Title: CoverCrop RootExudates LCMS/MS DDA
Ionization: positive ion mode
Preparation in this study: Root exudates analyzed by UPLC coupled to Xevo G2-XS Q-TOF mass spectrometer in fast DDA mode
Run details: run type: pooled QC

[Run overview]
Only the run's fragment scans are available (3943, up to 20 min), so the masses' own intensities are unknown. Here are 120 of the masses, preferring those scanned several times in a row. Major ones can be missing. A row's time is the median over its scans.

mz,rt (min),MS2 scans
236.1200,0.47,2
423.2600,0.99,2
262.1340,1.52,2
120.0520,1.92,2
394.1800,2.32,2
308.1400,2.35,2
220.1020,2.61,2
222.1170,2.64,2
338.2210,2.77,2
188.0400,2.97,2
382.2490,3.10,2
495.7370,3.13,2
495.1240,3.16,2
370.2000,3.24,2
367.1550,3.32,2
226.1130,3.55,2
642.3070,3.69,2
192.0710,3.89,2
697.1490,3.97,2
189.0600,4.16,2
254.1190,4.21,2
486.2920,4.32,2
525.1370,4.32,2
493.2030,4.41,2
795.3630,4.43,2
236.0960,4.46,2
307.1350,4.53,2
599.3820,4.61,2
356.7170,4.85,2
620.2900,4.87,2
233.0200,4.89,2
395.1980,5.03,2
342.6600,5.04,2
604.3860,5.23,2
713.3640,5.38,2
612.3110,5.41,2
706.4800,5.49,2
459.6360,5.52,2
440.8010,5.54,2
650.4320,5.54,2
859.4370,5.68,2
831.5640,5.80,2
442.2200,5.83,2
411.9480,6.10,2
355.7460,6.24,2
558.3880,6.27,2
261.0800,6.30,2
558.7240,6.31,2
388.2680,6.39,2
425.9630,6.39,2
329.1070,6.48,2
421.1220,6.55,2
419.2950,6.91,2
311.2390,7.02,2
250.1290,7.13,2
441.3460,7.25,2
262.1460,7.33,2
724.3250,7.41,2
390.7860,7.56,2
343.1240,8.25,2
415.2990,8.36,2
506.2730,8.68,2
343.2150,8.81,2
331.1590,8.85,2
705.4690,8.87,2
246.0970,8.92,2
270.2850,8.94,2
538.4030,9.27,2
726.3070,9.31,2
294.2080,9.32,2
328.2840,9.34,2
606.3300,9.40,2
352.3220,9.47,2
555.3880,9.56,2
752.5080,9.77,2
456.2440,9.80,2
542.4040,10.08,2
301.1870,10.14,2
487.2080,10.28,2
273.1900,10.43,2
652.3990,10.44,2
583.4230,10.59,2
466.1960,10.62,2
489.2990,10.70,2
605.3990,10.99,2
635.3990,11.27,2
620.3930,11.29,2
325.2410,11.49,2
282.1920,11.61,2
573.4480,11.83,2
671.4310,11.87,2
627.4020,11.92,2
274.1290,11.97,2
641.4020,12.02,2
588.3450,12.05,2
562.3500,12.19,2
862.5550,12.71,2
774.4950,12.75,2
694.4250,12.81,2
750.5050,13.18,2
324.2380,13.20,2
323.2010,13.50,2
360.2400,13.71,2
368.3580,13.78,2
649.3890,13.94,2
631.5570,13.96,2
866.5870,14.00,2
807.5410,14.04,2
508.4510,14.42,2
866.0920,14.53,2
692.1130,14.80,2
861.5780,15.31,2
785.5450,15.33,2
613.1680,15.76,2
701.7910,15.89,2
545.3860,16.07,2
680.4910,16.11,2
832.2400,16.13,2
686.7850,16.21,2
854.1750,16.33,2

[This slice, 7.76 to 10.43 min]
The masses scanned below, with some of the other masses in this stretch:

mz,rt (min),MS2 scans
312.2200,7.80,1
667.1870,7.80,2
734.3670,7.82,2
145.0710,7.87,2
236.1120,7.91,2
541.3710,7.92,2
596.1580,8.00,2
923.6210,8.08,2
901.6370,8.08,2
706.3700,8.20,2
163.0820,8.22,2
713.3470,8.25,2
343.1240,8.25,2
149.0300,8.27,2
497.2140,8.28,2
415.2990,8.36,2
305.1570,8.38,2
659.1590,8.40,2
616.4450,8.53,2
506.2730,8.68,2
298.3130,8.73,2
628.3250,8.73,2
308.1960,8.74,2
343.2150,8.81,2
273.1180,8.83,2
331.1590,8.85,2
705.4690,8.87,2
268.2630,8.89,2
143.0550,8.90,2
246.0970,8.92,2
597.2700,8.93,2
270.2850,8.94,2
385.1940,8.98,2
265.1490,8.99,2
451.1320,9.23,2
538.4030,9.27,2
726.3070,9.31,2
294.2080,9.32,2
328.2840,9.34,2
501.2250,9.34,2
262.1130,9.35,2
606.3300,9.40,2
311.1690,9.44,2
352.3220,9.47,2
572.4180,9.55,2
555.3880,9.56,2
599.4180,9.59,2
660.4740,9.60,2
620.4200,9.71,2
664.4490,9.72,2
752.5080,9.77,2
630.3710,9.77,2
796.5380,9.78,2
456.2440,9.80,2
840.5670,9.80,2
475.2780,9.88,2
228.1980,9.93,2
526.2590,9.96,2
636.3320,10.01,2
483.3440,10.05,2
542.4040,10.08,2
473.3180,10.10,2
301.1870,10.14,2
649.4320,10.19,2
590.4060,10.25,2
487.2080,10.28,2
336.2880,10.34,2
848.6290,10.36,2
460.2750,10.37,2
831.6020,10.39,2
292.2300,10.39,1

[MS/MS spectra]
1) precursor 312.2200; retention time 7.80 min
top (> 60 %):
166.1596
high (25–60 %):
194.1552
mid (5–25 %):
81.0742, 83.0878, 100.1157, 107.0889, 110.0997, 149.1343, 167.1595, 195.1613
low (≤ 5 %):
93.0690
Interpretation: Tentative composition C17H30NO4+. This ion alone may not settle the call. Estimated probability 0.57.
Peak formulas, by exact mass:
93.0690 C7H9+
166.1596 C11H20N+
194.1552 C12H20NO+

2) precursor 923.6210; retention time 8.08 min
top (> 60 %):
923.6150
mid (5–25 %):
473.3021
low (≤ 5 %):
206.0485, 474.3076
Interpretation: Tentative composition C44H92N4NaO10S2+. This ion alone may not settle the call. Estimated probability 0.68.

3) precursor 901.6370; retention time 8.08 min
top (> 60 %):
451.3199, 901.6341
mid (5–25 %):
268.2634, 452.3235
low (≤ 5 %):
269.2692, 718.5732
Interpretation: Tentative composition C44H93N4O10S2+. Estimated probability 0.71.
Peak formulas, by exact mass:
268.2634 C17H34NO+
901.6341 precursor

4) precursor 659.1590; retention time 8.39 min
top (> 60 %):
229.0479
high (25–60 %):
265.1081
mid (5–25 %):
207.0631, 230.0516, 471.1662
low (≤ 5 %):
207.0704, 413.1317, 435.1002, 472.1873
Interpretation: Tentative composition C29H32NaO16+. This scan alone may not settle the call. Estimated probability 0.71.
Peak formulas, by exact mass:
265.1081 C14H17O5+
413.1317 C15H25O13+

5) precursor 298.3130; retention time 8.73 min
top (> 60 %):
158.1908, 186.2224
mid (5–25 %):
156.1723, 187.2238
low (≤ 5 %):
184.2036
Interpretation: Ion formula C19H40NO+; adduct and structure open. This scan alone may not settle the call. Estimated probability 0.91.
Candidates for C19H39NO [M+H]+, with the chance of each:
0.10 N-decylnonanamide, CCCCCCCCCCNC(=O)CCCCCCCC
0.05 N-decyl-7-methyloctanamide, CCCCCCCCCCNC(=O)CCCCCC(C)C
0.85 not listed
Peak formulas, by exact mass:
158.1908 C10H24N+
186.2224 C12H28N+

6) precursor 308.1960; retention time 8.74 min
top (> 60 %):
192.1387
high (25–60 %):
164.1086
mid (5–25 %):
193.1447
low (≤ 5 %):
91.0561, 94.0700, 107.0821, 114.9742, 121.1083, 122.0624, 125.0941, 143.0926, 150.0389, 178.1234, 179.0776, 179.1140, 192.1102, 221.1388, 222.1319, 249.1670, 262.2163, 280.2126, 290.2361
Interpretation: Tentative composition C16H26N3O3+. This scan alone may not settle the call. Estimated probability 0.74.
Peak formulas, by exact mass:
164.1086 C10H14NO+
192.1387 C12H18NO+

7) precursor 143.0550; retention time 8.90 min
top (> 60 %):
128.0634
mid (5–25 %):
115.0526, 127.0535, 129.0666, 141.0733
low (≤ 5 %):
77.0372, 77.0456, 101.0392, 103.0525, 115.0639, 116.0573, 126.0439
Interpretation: Tentative composition C4H7N4O2+. Some main peaks are unassigned, so the spectrum may be mixed.

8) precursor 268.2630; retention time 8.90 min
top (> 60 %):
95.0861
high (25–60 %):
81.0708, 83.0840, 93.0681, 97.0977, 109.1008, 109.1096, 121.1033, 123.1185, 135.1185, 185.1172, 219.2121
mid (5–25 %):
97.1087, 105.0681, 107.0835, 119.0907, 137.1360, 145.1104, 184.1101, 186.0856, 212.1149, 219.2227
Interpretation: Tentative composition C17H34NO+.

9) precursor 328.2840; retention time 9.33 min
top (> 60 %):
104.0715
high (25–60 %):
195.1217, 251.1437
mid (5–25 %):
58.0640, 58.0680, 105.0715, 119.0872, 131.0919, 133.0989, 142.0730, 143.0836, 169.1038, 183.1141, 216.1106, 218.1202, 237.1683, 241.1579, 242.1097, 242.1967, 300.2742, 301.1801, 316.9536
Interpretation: Tentative composition C19H38NO3+. This scan alone may not settle the call.

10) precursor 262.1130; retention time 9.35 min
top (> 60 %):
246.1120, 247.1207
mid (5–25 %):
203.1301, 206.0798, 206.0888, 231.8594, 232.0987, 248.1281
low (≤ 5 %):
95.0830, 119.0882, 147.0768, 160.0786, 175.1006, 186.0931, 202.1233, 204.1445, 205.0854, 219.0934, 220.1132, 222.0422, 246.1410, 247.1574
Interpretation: Reads as calcium adduct ion (CaC10H24NO2S+). Estimated probability 0.55.

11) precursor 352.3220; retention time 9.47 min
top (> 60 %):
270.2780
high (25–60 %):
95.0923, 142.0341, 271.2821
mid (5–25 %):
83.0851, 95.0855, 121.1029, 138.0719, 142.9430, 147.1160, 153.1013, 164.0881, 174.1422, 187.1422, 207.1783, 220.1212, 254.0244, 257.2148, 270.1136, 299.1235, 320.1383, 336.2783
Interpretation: Tentative composition C22H42NO2+.

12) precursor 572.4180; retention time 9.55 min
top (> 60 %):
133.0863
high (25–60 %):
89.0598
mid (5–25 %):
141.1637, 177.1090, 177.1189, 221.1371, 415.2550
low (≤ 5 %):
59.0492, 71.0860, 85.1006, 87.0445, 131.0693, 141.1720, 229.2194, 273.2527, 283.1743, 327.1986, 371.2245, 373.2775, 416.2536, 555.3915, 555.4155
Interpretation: Tentative composition C31H58NO8+. This scan alone may not settle the call. Estimated probability 0.68.
Peak formulas, by exact mass:
141.1637 C10H21+
327.1986 C14H31O8+

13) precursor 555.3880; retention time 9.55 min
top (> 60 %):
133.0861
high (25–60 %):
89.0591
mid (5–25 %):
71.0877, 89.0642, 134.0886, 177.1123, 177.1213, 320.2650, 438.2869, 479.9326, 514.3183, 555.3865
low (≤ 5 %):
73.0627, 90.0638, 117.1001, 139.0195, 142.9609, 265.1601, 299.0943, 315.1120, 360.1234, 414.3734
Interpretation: Tentative composition C31H55O8+. This ion alone may not settle the call. Estimated probability 0.74.

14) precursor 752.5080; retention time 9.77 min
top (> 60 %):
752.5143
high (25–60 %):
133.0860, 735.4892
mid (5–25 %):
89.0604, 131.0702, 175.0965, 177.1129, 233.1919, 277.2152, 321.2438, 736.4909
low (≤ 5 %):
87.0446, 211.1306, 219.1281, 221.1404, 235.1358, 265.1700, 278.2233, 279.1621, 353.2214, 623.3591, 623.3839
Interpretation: Ion formula C38H74NO13+; adduct and structure open. Estimated probability 0.97.
Peak formulas, by exact mass:
87.0446 C4H7O2+
89.0604 C4H9O2+
131.0702 C6H11O3+
133.0860 C6H13O3+
175.0965 C8H15O4+
177.1129 C8H17O4+
233.1919 C16H25O+
277.2152 C18H29O2+
321.2438 C20H33O3+
623.3591 C30H55O13+
735.4892 C38H71O13+ (NH3 lost)
752.5143 precursor

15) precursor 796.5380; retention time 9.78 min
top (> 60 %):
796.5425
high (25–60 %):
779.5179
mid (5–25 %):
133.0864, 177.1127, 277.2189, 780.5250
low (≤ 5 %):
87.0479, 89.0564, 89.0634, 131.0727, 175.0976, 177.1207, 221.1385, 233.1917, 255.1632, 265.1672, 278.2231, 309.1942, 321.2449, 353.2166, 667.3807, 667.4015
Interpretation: [M+NH4]+ of C40H74O14; best candidate, uncertain: Triton X-100.13, CC(C)(C)CC(C)(C)c1ccc(OCCOCCOCCOCCOCCOCCOCCOCCOCCOCCOCCOCCOCCO)cc1. Estimated probability 0.64.
Candidates for C40H74O14 [M+NH4]+, with the chance of each:
0.64 Triton X-100.13, CC(C)(C)CC(C)(C)c1ccc(OCCOCCOCCOCCOCCOCCOCCOCCOCCOCCOCCOCCOCCO)cc1
0.36 not listed
Peak formulas, by exact mass:
133.0864 C6H13O3+
175.0976 C8H15O4+
177.1127 C8H17O4+
221.1385 C10H21O5+
233.1917 C16H25O+
277.2189 C18H29O2+
353.2166 C16H33O8+
779.5179 C40H75O14+ (NH3 lost)
796.5425 precursor

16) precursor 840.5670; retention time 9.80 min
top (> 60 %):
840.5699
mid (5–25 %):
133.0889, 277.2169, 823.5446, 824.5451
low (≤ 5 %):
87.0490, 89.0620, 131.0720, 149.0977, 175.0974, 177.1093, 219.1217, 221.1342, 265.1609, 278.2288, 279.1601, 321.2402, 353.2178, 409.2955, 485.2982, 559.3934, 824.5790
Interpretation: Tentative composition C42H82NO15+. Estimated probability 0.83.
Peak formulas, by exact mass:
149.0977 C10H13O+
175.0974 C8H15O4+
219.1217 C10H19O5+
221.1342 C17H17+
265.1609 C19H21O+
277.2169 C18H29O2+
279.1601 C16H23O4+
321.2402 C20H33O3+
353.2178 C16H33O8+
409.2955 C24H41O5+
485.2982 C22H45O11+
823.5446 C42H79O15+ (NH3 lost)
840.5699 precursor

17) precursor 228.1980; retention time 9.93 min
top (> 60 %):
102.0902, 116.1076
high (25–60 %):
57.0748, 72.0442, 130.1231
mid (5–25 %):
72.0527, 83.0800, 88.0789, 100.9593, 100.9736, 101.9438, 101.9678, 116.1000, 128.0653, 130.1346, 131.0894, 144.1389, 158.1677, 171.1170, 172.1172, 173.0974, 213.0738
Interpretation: Tentative composition C13H26NO2+. Estimated probability 0.57.
Peak formulas, by exact mass:
72.0442 C3H6NO+
102.0902 C5H12NO+
116.1076 C6H14NO+
130.1231 C7H16NO+ (C6H10O lost)
144.1389 C8H18NO+ (C5H8O lost)

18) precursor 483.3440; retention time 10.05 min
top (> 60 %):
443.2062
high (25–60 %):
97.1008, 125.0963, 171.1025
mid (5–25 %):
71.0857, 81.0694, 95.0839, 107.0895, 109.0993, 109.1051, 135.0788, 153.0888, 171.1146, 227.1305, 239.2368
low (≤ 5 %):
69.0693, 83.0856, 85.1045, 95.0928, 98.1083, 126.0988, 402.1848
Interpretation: Tentative composition C26H47N2O6+. The call may need more than this one scan. Estimated probability 0.61.
Candidates for C26H43NO6 [M+NH4]+, with the chance of each:
0.08 glycohyocholic acid, CC(CCC(=O)NCC(=O)O)C1CCC2C3C(O)C(O)C4CC(O)CCC4(C)C3CCC12C
0.04 CC(CCC(=O)NCC(=O)O)C1CCC2C3(O)CCC4CC(O)CCC4(C)C3CC(O)C12C
0.03 glycocholic acid, CC(CCC(=O)NCC(=O)O)C1CCC2C3C(O)CC4CC(O)CCC4(C)C3CC(O)C12C
0.85 not listed
Peak formulas, by exact mass:
69.0693 C5H9+
71.0857 C5H11+
81.0694 C6H9+
83.0856 C6H11+
97.1008 C7H13+
125.0963 C8H13O+
171.1025 C9H15O3+
239.2368 C16H31O+

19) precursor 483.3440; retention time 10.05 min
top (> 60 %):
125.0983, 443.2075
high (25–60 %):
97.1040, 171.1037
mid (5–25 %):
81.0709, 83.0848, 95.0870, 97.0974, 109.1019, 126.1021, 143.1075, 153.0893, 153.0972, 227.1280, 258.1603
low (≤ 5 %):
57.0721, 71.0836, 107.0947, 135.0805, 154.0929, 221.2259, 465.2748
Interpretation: Tentative composition C26H47N2O6+. The call may need more than this one scan. Some main peaks are unassigned, so the spectrum may be mixed.

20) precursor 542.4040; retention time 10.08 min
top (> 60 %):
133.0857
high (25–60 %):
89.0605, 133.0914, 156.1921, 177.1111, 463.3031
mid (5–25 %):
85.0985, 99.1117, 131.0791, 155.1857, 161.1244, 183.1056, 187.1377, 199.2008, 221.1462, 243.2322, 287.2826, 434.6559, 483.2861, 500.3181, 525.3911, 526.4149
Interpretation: Tentative composition C30H56NO7+.

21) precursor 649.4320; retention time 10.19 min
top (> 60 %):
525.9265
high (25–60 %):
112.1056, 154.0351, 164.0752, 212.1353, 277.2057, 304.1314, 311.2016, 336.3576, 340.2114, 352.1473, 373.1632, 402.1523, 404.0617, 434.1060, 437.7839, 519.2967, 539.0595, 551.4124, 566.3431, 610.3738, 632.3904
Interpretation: Tentative composition C35H62NaO9+. This ion alone may not settle the call.

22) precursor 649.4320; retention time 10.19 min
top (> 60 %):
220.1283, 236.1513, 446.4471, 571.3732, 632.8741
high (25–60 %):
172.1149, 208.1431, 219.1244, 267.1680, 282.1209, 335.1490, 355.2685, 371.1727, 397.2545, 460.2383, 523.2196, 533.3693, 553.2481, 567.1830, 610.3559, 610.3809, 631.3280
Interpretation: Tentative composition C35H62NaO9+. This ion alone may not settle the call.

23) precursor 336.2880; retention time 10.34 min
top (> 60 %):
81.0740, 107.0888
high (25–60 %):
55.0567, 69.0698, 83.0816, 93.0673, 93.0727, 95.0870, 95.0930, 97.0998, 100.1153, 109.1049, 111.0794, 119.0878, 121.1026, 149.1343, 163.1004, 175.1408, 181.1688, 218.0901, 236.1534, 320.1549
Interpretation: Tentative composition C21H38NO2+. This scan alone may not settle the call.

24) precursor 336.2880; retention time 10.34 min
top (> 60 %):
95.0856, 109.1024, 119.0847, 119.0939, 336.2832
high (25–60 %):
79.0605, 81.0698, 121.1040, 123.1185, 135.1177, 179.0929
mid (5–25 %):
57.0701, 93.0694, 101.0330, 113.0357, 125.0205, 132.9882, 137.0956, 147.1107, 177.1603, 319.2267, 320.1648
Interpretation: Tentative composition C21H38NO2+.

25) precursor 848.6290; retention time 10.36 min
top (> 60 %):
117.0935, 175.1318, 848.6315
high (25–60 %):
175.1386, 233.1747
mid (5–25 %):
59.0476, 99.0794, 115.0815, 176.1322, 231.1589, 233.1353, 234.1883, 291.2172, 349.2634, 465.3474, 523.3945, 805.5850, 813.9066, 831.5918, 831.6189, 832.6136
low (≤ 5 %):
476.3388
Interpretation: Tentative composition C42H90NO15+.

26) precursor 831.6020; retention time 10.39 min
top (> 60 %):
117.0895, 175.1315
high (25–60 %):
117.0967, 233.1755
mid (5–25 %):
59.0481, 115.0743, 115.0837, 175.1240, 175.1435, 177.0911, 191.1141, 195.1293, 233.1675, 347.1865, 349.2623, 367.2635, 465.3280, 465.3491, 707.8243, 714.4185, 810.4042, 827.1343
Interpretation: [M+H]+ of C42H86O15; best candidate, uncertain: CC(O)COC(C)COC(C)COC(C)COC(C)COC(C)COC(C)COC(C)COC(C)COC(C)COC(C)COC(C)COC(C)COC(C)CO. This scan alone may not settle the call. Estimated probability 0.68.
Candidates for C42H86O15 [M+H]+, with the chance of each:
0.68 CC(O)COC(C)COC(C)COC(C)COC(C)COC(C)COC(C)COC(C)COC(C)COC(C)COC(C)COC(C)COC(C)COC(C)CO
0.32 not listed
Peak formulas, by exact mass:
59.0481 C3H7O+
115.0743 C6H11O2+
117.0895 C6H13O2+
175.1315 C9H19O3+
177.0911 C11H13O2+
233.1755 C12H25O4+
347.1865 C20H27O5+
367.2635 C25H35O2+

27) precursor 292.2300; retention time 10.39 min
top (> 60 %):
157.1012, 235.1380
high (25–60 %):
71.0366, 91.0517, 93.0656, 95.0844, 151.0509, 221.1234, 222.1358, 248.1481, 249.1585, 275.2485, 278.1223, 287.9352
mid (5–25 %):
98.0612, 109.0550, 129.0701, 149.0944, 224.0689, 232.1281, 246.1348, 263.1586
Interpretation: Tentative composition C18H30NO2+. This scan alone may not settle the call.

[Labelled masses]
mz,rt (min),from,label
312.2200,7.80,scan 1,tentatively C17H30NO4+
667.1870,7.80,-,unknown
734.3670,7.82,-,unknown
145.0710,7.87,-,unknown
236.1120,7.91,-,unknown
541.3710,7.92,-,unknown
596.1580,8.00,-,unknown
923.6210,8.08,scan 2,tentatively C44H92N4NaO10S2+
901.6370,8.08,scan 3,tentatively C44H93N4O10S2+
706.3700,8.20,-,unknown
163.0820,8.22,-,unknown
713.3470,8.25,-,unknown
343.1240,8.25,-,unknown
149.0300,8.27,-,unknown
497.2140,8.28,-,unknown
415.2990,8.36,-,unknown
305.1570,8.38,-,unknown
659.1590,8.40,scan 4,tentatively C29H32NaO16+
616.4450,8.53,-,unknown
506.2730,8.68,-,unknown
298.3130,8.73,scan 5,probably C19H40NO+
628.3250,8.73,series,"likely a PEG-type polymer or detergent, in a series with steps of C2H4O"
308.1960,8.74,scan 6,tentatively C16H26N3O3+
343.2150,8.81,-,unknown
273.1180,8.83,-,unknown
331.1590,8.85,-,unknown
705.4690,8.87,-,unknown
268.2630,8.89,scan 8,tentatively C17H34NO+
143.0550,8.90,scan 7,tentatively C4H7N4O2+ (the spectrum may be mixed)
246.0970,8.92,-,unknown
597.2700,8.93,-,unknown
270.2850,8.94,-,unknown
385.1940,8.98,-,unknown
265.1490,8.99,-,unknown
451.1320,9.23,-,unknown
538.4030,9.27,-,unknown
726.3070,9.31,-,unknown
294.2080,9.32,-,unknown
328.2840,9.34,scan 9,tentatively C19H38NO3+
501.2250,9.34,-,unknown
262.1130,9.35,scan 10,probably a calcium adduct ion
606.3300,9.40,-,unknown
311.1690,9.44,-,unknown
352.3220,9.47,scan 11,tentatively C22H42NO2+
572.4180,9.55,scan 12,"tentatively C31H58NO8+, in a PEG-type series, so probably a contaminant"
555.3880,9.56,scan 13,tentatively C31H55O8+
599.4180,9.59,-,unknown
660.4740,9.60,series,"likely a PEG-type polymer or detergent, in a series with steps of C2H4O"
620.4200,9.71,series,"likely a PEG-type polymer or detergent, in a series with steps of C2H4O"
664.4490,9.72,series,"likely a PEG-type polymer or detergent, in a series with steps of C2H4O"
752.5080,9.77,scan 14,"C38H74NO13+, in a PEG-type series, so probably a contaminant"
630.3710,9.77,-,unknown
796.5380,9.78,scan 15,"tentatively Triton X-100.13, C40H74O14 [M+NH4]+, usually a lab contaminant"
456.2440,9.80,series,"likely a PEG-type polymer or detergent, in a series with steps of C2H4O"
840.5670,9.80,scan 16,tentatively C42H82NO15+
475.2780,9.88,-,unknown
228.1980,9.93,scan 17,tentatively C13H26NO2+
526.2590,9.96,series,"likely a PEG-type polymer or detergent, in a series with steps of C2H4O"
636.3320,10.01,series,"likely a PEG-type polymer or detergent, in a series with steps of C2H4O"
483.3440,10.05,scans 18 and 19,tentatively C26H47N2O6+
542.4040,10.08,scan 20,tentatively C30H56NO7+
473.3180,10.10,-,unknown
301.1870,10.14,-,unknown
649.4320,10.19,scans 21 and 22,tentatively C35H62NaO9+
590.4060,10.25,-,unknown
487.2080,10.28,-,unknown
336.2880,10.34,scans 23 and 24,tentatively C21H38NO2+
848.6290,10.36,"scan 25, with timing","probably [M+NH4]+ of the molecule that gives 831.6020 (C42H86O15), usually a lab contaminant"
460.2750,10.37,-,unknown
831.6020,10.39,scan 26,"tentatively CC(O)COC(C)COC(C)COC(C)COC(C)COC(C)COC(C)COC(C)COC(C)COC(C)COC(C)COC(C)COC(C)COC(C)CO, C42H86O15 [M+H]+, usually a lab contaminant"
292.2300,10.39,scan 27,tentatively C18H30NO2+

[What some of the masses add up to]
- At 10.39 min, 2 masses probably come from one molecule, tentatively CC(O)COC(C)COC(C)COC(C)COC(C)COC(C)COC(C)COC(C)COC(C)COC(C)COC(C)COC(C)COC(C)COC(C)CO (C42H86O15), usually a lab contaminant: 831.6020 [M+H]+ and 848.6290 [M+NH4]+.